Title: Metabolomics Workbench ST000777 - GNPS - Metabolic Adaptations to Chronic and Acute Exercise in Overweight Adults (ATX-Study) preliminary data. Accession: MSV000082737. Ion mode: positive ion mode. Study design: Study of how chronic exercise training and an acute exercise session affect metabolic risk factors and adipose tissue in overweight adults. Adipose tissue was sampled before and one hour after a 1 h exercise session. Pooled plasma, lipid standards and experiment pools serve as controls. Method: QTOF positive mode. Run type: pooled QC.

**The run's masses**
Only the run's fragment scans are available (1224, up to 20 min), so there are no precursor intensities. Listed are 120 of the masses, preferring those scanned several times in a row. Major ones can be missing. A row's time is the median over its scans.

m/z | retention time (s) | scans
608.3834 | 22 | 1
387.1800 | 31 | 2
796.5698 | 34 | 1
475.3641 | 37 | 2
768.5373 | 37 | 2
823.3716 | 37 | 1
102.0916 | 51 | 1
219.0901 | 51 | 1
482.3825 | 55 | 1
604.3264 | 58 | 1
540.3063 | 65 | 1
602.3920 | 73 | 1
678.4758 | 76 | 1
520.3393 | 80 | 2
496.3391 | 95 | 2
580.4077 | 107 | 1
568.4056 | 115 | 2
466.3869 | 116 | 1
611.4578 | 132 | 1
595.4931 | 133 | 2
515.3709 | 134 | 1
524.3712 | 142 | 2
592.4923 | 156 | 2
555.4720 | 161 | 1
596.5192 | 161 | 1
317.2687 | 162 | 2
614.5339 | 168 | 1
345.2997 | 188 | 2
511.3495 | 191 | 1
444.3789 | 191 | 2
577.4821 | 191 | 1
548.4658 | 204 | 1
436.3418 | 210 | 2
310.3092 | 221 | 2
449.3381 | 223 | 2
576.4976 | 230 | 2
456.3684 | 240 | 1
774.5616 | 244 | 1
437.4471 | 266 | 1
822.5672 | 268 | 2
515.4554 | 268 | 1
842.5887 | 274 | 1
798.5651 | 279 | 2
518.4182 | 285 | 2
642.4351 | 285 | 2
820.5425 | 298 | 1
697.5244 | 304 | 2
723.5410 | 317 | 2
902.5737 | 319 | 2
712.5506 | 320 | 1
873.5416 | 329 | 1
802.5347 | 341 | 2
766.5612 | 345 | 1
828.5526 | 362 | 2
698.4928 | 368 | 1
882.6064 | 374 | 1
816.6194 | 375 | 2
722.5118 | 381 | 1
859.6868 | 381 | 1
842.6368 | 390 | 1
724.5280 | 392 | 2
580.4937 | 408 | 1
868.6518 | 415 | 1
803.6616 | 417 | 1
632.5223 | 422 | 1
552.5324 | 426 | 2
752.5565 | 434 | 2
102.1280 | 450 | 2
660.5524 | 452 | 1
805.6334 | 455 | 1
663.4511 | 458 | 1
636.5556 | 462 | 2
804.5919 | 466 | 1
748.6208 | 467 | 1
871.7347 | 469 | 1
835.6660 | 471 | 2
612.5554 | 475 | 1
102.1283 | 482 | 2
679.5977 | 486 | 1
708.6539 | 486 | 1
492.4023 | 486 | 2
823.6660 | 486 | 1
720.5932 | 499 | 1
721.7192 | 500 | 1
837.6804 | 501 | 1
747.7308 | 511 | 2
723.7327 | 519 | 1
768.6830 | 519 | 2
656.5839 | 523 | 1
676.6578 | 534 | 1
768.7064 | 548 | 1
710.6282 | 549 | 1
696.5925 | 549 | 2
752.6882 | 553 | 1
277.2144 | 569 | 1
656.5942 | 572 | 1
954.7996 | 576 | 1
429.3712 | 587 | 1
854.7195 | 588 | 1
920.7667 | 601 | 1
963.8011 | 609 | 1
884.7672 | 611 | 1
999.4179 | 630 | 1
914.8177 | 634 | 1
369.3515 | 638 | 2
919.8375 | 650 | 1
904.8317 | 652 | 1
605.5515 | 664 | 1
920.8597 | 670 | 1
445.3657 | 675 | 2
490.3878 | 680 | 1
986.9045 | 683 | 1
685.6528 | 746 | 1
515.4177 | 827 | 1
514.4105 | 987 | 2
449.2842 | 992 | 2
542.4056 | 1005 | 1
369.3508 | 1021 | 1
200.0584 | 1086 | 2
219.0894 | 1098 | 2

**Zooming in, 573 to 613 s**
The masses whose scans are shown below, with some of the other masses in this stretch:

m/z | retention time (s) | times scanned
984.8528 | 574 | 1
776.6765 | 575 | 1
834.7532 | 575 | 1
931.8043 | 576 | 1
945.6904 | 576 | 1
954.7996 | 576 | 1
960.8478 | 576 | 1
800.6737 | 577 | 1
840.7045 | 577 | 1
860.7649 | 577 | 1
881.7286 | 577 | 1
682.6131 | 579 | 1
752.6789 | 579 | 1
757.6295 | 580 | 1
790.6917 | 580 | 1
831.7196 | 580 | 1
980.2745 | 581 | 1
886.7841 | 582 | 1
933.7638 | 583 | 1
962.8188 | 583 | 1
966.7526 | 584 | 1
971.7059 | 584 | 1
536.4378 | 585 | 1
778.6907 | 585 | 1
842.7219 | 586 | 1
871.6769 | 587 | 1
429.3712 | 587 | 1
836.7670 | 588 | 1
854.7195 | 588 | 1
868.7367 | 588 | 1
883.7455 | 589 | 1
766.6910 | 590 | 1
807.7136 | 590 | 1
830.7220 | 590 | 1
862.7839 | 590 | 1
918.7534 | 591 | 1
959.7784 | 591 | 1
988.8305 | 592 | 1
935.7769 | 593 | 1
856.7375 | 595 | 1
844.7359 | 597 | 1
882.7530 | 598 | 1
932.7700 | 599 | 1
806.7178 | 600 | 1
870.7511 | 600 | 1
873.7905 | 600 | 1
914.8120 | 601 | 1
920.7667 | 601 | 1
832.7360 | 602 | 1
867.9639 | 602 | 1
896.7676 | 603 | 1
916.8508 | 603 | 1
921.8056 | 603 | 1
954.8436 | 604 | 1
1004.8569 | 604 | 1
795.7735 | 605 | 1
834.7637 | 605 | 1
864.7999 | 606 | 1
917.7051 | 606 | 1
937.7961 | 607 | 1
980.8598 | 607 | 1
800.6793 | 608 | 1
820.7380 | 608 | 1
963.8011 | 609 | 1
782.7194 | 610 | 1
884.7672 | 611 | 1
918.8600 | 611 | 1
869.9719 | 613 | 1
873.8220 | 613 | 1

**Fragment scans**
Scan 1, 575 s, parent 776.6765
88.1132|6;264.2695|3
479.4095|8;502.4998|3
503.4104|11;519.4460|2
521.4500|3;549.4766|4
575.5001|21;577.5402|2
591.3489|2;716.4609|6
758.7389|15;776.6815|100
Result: Tentative composition C48H90NO6+. A better scan would help confirm this. (p = 0.83).
Peak assignments:
  776.6815 C48H90NO6+ precursor
  575.5001 C37H67O4+
  549.4766 C34H63NO4+•
  503.4104 C32H55O4+
  502.4998 C34H64NO+
  479.4095 C30H55O4+
  264.2695 C18H34N+

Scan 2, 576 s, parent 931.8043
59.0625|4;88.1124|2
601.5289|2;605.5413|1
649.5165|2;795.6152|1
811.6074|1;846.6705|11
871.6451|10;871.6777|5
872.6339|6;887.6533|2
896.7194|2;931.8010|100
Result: Tentative composition C57H107N2O7+. This ion alone may not settle the call.

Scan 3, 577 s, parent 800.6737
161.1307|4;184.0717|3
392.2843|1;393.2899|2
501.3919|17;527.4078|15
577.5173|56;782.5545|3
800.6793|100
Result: Tentative composition C50H90NO6+.
Peak assignments:
  800.6793 C50H90NO6+ precursor
  577.5173 C37H69O4+
  527.4078 C34H55O4+
  501.3919 C32H53O4+

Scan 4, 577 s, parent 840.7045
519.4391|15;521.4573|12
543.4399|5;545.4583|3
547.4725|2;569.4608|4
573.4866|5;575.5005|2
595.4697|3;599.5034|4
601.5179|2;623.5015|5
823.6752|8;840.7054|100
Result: Lipid: TG 50:6 (C53H90O6, [M+NH4]+).
Peak assignments:
  840.7054 C53H94NO6+ precursor
  623.5015 C41H67O4+
  601.5179 C39H69O4+
  599.5034 C39H67O4+
  595.4697 C39H63O4+
  575.5005 C37H67O4+
  573.4866 C37H65O4+
  547.4725 C35H63O4+
  545.4583 C35H61O4+
  543.4399 C35H59O4+
  521.4573 C33H61O4+
  519.4391 C33H59O4+

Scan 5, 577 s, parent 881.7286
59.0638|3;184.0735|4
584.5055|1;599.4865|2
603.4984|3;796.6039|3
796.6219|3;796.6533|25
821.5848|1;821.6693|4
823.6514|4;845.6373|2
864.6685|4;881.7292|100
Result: Tentative composition C55H97N2O6+. This ion alone may not settle the call. (p = 0.82).
Peak assignments:
  881.7292 C55H97N2O6+ precursor
  823.6514 C51H87N2O6+ (C4H10 lost)
  821.6693 C53H89O6+ (C2H8N2 lost)
  603.4984 C38H67O5+

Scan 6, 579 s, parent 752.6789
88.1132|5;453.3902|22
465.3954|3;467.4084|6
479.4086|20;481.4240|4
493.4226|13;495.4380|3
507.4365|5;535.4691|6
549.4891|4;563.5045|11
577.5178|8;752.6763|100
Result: Ion formula C46H90NO6+; adduct and structure open. (p = 1.00). Class: Glycerolipids.
Peak assignments:
  752.6763 C46H90NO6+ precursor
  577.5178 C37H69O4+
  563.5045 C36H67O4+
  549.4891 C35H65O4+
  535.4691 C34H63O4+
  495.4380 C31H59O4+
  493.4226 C31H57O4+
  481.4240 C30H57O4+
  479.4086 C30H55O4+
  467.4084 C29H55O4+
  465.3954 C29H53O4+

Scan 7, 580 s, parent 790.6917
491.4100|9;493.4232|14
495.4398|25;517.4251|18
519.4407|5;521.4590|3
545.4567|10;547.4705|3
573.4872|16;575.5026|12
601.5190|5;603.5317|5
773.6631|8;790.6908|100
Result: triacylglycerol; TG 46:3; C49H88O6; [M+NH4]+. Only the total of carbons and double bonds is known.
Peak assignments:
  790.6908 C49H92NO6+ precursor
  773.6631 C49H89O6+ (NH3 lost)
  603.5317 C39H71O4+
  601.5190 C39H69O4+
  575.5026 C37H67O4+
  573.4872 C37H65O4+
  547.4705 C35H63O4+
  545.4567 C35H61O4+
  521.4590 C33H61O4+
  519.4407 C33H59O4+
  517.4251 C33H57O4+
  495.4398 C31H59O4+
  493.4232 C31H57O4+
  491.4100 C31H55O4+

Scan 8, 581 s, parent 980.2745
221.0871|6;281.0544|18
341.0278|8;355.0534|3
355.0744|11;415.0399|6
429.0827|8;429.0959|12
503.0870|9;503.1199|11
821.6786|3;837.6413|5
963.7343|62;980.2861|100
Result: Reads as siloxane background ion. A better scan would help confirm this. (p = 0.93)

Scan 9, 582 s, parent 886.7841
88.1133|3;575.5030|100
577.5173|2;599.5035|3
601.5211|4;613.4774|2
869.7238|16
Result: triacylglycerol; TG 53:4; C56H100O6; [M+NH4]+.
Peak assignments:
  601.5211 C39H69O4+
  575.5030 C37H67O4+

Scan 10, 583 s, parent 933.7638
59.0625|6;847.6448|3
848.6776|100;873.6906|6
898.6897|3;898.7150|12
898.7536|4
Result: Tentative composition C59H101N2O6+. This ion alone may not settle the call. (p = 0.59).
Peak assignments:
  848.6776 C54H90NO6+ (C5H11N lost)

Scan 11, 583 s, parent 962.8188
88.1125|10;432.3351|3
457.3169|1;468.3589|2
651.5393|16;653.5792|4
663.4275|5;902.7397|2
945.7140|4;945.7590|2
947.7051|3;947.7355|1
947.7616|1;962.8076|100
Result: By mass alone: 88.1125 C5H14N+.

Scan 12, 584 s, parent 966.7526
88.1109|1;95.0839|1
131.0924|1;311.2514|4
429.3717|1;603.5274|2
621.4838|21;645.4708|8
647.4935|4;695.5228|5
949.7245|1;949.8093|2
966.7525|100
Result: Ion formula C63H100NO6+; adduct and structure open. A better scan would help confirm this.

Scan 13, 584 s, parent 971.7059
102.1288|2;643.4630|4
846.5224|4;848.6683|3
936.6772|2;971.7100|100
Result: Ion formula C63H96NaO6+; adduct and structure open. This ion alone may not settle the call.

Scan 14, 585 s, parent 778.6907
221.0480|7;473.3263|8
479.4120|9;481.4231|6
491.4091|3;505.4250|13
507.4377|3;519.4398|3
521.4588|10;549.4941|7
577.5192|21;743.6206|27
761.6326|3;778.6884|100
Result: Ion formula C48H92NO6+; adduct and structure open. (p = 1.00). Class: Glycerolipids.
Peak assignments:
  778.6884 C48H92NO6+ precursor
  577.5192 C37H69O4+
  521.4588 C33H61O4+
  519.4398 C33H59O4+
  505.4250 C32H57O4+
  491.4091 C31H55O4+
  481.4231 C30H57O4+
  479.4120 C30H55O4+

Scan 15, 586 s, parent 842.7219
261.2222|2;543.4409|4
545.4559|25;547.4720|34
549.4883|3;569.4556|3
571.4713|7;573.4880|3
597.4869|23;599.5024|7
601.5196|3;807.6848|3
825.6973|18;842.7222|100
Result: Lipid: TG 50:5 (C53H92O6, [M+NH4]+).
Peak assignments:
  842.7222 C53H96NO6+ precursor
  825.6973 C53H93O6+ (NH3 lost)
  807.6848 C53H91O5+ (H2O + NH3 lost)
  601.5196 C39H69O4+
  599.5024 C39H67O4+
  597.4869 C39H65O4+
  573.4880 C37H65O4+
  571.4713 C37H63O4+
  569.4556 C37H61O4+
  549.4883 C35H65O4+
  547.4720 C35H63O4+
  545.4559 C35H61O4+
  543.4409 C35H59O4+
  261.2222 C18H29O+

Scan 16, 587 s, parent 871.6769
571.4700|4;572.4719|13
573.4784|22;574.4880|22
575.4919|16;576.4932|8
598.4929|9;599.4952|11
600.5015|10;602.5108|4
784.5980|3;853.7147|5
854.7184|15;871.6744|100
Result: Tentative composition C55H92NaO6+. This ion alone may not settle the call.

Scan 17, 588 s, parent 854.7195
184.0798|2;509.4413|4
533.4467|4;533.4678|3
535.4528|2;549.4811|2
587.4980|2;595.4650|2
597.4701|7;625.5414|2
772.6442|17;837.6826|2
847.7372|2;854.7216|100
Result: Tentative composition C54H96NO6+. (p = 0.77). Class: Glycerolipids.
Peak assignments:
  854.7216 C54H96NO6+ precursor
  772.6442 C48H86NO6+ (C6H10 lost)
  625.5414 C38H73O6+
  535.4528 C37H59O2+
  533.4467 C33H59NO4+•

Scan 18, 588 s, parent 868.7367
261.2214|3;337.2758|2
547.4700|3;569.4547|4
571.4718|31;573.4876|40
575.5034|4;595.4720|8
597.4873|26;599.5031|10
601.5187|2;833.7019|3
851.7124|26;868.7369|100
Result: Lipid: TG 52:6 (C55H94O6, [M+NH4]+).
Peak assignments:
  868.7369 C55H98NO6+ precursor
  851.7124 C55H95O6+ (NH3 lost)
  833.7019 C55H93O5+ (H2O + NH3 lost)
  601.5187 C39H69O4+
  599.5031 C39H67O4+
  597.4873 C39H65O4+
  595.4720 C39H63O4+
  575.5034 C37H67O4+
  573.4876 C37H65O4+
  571.4718 C37H63O4+
  569.4547 C37H61O4+
  547.4700 C35H63O4+
  337.2758 C21H37O3+
  261.2214 C18H29O+

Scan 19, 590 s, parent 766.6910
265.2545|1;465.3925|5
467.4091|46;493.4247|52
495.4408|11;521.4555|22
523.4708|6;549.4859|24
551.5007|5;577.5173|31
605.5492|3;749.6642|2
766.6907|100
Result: Level 3: TG 44:1 | C47H88O6 | [M+NH4]+.
Peak assignments:
  766.6907 C47H92NO6+ precursor
  605.5492 C39H73O4+
  577.5173 C37H69O4+
  551.5007 C35H67O4+
  549.4859 C35H65O4+
  523.4708 C33H63O4+
  521.4555 C33H61O4+
  495.4408 C31H59O4+
  493.4247 C31H57O4+
  467.4091 C29H55O4+
  465.3925 C29H53O4+

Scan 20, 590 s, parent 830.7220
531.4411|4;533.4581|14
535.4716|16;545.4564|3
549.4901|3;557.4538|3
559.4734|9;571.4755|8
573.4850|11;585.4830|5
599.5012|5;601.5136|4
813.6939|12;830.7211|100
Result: triacylglycerol; TG 49:4; C52H92O6; [M+NH4]+.
Peak assignments:
  830.7211 C52H96NO6+ precursor
  813.6939 C52H93O6+ (NH3 lost)
  599.5012 C39H67O4+
  573.4850 C37H65O4+
  571.4755 C37H63O4+
  559.4734 C36H63O4+
  557.4538 C36H61O4+
  549.4901 C35H65O4+
  545.4564 C35H61O4+
  535.4716 C34H63O4+
  533.4581 C34H61O4+
  531.4411 C34H59O4+

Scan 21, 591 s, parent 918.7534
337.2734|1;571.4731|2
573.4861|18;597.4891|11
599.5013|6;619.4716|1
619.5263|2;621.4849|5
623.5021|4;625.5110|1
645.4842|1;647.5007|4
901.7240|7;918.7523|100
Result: triacylglycerol; TG 56:9; C59H96O6; [M+NH4]+.
Peak assignments:
  918.7523 C59H100NO6+ precursor
  901.7240 C59H97O6+ (NH3 lost)
  647.5007 C43H67O4+
  645.4842 C43H65O4+
  623.5021 C41H67O4+
  621.4849 C41H65O4+
  619.5263 C39H71O5+
  619.4716 C41H63O4+
  599.5013 C39H67O4+
  597.4891 C39H65O4+
  573.4861 C37H65O4+
  571.4731 C37H63O4+
  337.2734 C21H37O3+

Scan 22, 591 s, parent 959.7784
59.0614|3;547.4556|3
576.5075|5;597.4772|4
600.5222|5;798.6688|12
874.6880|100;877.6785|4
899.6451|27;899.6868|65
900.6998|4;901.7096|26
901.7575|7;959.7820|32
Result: Ion formula C61H103N2O6+; adduct and structure open. This ion alone may not settle the call. (p = 0.96).
Peak assignments:
  959.7820 C61H103N2O6+ precursor
  901.7096 C57H93N2O6+ (C4H10 lost)
  874.6880 C56H92NO6+ (C5H11N lost)
  600.5222 C35H70NO6+

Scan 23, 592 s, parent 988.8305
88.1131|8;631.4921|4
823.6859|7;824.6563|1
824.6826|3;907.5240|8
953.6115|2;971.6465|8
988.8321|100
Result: Tentative composition C64H110NO6+. A better scan would help confirm this.

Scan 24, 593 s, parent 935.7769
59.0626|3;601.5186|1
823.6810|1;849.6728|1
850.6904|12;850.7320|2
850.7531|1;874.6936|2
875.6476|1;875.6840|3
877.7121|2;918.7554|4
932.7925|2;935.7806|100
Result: Tentative composition C59H103N2O6+. This ion alone may not settle the call. (p = 0.80).
Peak assignments:
  935.7806 C59H103N2O6+ precursor
  918.7554 C59H100NO6+ (NH3 lost)
  877.7121 C56H95NO6+•
  850.7320 C55H96NO5+ (C4H7NO lost)
  850.6904 C54H92NO6+ (C5H11N lost)
  849.6728 C53H89N2O6+ (C6H14 lost)
  823.6810 C53H91O6+

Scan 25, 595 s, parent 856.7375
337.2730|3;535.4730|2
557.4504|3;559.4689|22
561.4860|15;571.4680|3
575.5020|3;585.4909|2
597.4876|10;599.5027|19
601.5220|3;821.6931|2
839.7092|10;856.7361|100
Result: Lipid: TG 51:5 (C54H94O6, [M+NH4]+).
Peak assignments:
  856.7361 C54H98NO6+ precursor
  839.7092 C54H95O6+ (NH3 lost)
  601.5220 C39H69O4+
  599.5027 C39H67O4+
  597.4876 C39H65O4+
  585.4909 C38H65O4+
  575.5020 C37H67O4+
  561.4860 C36H65O4+
  559.4689 C36H63O4+
  535.4730 C34H63O4+
  337.2730 C21H37O3+

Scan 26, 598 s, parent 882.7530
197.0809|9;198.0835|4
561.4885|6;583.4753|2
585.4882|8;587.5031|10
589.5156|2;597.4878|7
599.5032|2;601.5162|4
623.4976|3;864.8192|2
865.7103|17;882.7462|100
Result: Level 4: C56H100NO6+.
Peak assignments:
  882.7462 C56H100NO6+ precursor
  601.5162 C39H69O4+
  599.5032 C39H67O4+
  597.4878 C39H65O4+
  589.5156 C38H69O4+
  587.5031 C38H67O4+
  585.4882 C38H65O4+
  583.4753 C38H63O4+
  561.4885 C36H65O4+
  197.0809 C10H13O4+

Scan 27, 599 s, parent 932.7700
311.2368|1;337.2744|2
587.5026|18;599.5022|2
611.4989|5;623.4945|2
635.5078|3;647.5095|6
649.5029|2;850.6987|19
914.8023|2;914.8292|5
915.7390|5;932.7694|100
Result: Precursor ion composition C60H102NO6+; no structure assigned.
Peak assignments:
  932.7694 C60H102NO6+ precursor
  915.7390 C60H99O6+ (NH3 lost)
  649.5029 C42H67NO4+•
  647.5095 C39H69NO6+•
  635.5078 C42H67O4+
  599.5022 C39H67O4+
  587.5026 C38H67O4+
  337.2744 C21H37O3+
  311.2368 C22H31O+

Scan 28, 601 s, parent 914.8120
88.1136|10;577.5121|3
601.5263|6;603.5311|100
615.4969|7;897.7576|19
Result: Tentative composition C58H108NO6+.
Peak assignments:
  615.4969 C39H67O5+
  603.5311 C39H71O4+

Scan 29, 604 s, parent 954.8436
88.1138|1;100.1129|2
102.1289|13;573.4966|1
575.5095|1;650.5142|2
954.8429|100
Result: Tentative composition C61H112NO6+. A better scan would help confirm this.

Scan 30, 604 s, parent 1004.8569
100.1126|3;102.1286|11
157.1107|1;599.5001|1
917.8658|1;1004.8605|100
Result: Tentative composition C65H114NO6+. A better scan would help confirm this. (p = 0.78).
Peak assignments:
  1004.8605 C65H114NO6+ precursor
  917.8658 C63H113O3+ (C2HNO3 lost)
  599.5001 C39H67O4+

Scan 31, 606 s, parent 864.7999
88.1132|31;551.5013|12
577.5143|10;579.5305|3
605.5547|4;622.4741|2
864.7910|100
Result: Ion formula C54H106NO6+; adduct and structure open. (p = 0.98). Class: Glycerolipids.
Peak assignments:
  605.5547 C39H73O4+
  551.5013 C35H67O4+

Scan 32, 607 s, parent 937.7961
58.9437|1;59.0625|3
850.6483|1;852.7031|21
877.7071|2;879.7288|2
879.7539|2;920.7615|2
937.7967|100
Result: Ion formula C59H105N2O6+; adduct and structure open. This ion alone may not settle the call. (p = 0.94).
Peak assignments:
  937.7967 C59H105N2O6+ precursor
  879.7539 C56H99N2O5+ (C3H6O lost)
  852.7031 C54H94NO6+ (C5H11N lost)

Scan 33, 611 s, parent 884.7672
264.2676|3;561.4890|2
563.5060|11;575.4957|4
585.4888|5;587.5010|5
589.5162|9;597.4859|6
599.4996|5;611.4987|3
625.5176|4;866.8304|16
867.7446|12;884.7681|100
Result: triacylglycerol; TG 53:5; C56H98O6; [M+NH4]+. Only the total of carbons and double bonds is known.
Peak assignments:
  884.7681 C56H102NO6+ precursor
  867.7446 C56H99O6+ (NH3 lost)
  625.5176 C41H69O4+
  597.4859 C39H65O4+
  589.5162 C38H69O4+
  587.5010 C38H67O4+
  585.4888 C38H65O4+
  563.5060 C36H67O4+
  561.4890 C36H65O4+
  264.2676 C18H34N+

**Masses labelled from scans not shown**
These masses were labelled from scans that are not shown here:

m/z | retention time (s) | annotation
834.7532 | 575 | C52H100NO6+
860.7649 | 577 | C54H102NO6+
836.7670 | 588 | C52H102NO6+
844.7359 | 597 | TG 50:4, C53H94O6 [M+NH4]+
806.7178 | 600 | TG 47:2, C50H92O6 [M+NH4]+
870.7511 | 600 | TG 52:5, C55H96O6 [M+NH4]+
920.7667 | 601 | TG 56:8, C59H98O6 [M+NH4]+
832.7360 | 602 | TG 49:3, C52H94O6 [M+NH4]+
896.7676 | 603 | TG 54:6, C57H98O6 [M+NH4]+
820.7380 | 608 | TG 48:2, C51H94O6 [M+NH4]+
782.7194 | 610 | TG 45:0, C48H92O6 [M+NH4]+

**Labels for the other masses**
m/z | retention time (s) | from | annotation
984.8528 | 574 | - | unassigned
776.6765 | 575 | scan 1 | tentatively C48H90NO6+
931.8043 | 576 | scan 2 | tentatively C57H107N2O7+
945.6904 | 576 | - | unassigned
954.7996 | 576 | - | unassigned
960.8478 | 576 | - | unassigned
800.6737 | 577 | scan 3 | tentatively C50H90NO6+
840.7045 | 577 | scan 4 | TG 50:6, C53H90O6 [M+NH4]+
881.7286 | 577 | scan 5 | tentatively C55H97N2O6+
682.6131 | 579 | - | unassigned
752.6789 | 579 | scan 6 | C46H90NO6+
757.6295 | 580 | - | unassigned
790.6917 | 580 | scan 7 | TG 46:3, C49H88O6 [M+NH4]+
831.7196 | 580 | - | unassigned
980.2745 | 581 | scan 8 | probably a siloxane background ion
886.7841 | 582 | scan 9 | TG 53:4, C56H100O6 [M+NH4]+
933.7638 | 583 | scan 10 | tentatively C59H101N2O6+
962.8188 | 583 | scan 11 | unassigned
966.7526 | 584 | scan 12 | probably C63H100NO6+
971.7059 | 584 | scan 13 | probably C63H96NaO6+
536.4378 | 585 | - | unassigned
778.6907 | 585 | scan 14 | C48H92NO6+
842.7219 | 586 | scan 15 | TG 50:5, C53H92O6 [M+NH4]+
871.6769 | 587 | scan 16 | tentatively C55H92NaO6+
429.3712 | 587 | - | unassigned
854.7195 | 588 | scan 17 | tentatively C54H96NO6+
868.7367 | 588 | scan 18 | TG 52:6, C55H94O6 [M+NH4]+
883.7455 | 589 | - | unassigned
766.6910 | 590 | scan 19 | TG 44:1, C47H88O6 [M+NH4]+
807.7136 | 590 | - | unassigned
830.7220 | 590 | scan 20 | TG 49:4, C52H92O6 [M+NH4]+
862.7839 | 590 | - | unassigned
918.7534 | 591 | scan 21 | TG 56:9, C59H96O6 [M+NH4]+
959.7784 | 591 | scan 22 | probably C61H103N2O6+
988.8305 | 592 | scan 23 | tentatively C64H110NO6+
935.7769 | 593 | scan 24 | tentatively C59H103N2O6+
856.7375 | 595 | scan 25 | TG 51:5, C54H94O6 [M+NH4]+
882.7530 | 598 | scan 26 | C56H100NO6+
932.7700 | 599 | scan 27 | C60H102NO6+
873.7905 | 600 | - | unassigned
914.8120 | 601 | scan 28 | tentatively C58H108NO6+
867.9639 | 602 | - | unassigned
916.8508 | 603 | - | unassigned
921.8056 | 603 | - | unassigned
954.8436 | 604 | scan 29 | tentatively C61H112NO6+
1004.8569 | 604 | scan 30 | tentatively C65H114NO6+
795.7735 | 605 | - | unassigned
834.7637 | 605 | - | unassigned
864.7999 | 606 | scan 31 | C54H106NO6+
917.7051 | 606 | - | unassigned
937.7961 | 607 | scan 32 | probably C59H105N2O6+
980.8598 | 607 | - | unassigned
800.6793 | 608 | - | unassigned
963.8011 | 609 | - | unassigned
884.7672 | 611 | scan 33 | TG 53:5, C56H98O6 [M+NH4]+
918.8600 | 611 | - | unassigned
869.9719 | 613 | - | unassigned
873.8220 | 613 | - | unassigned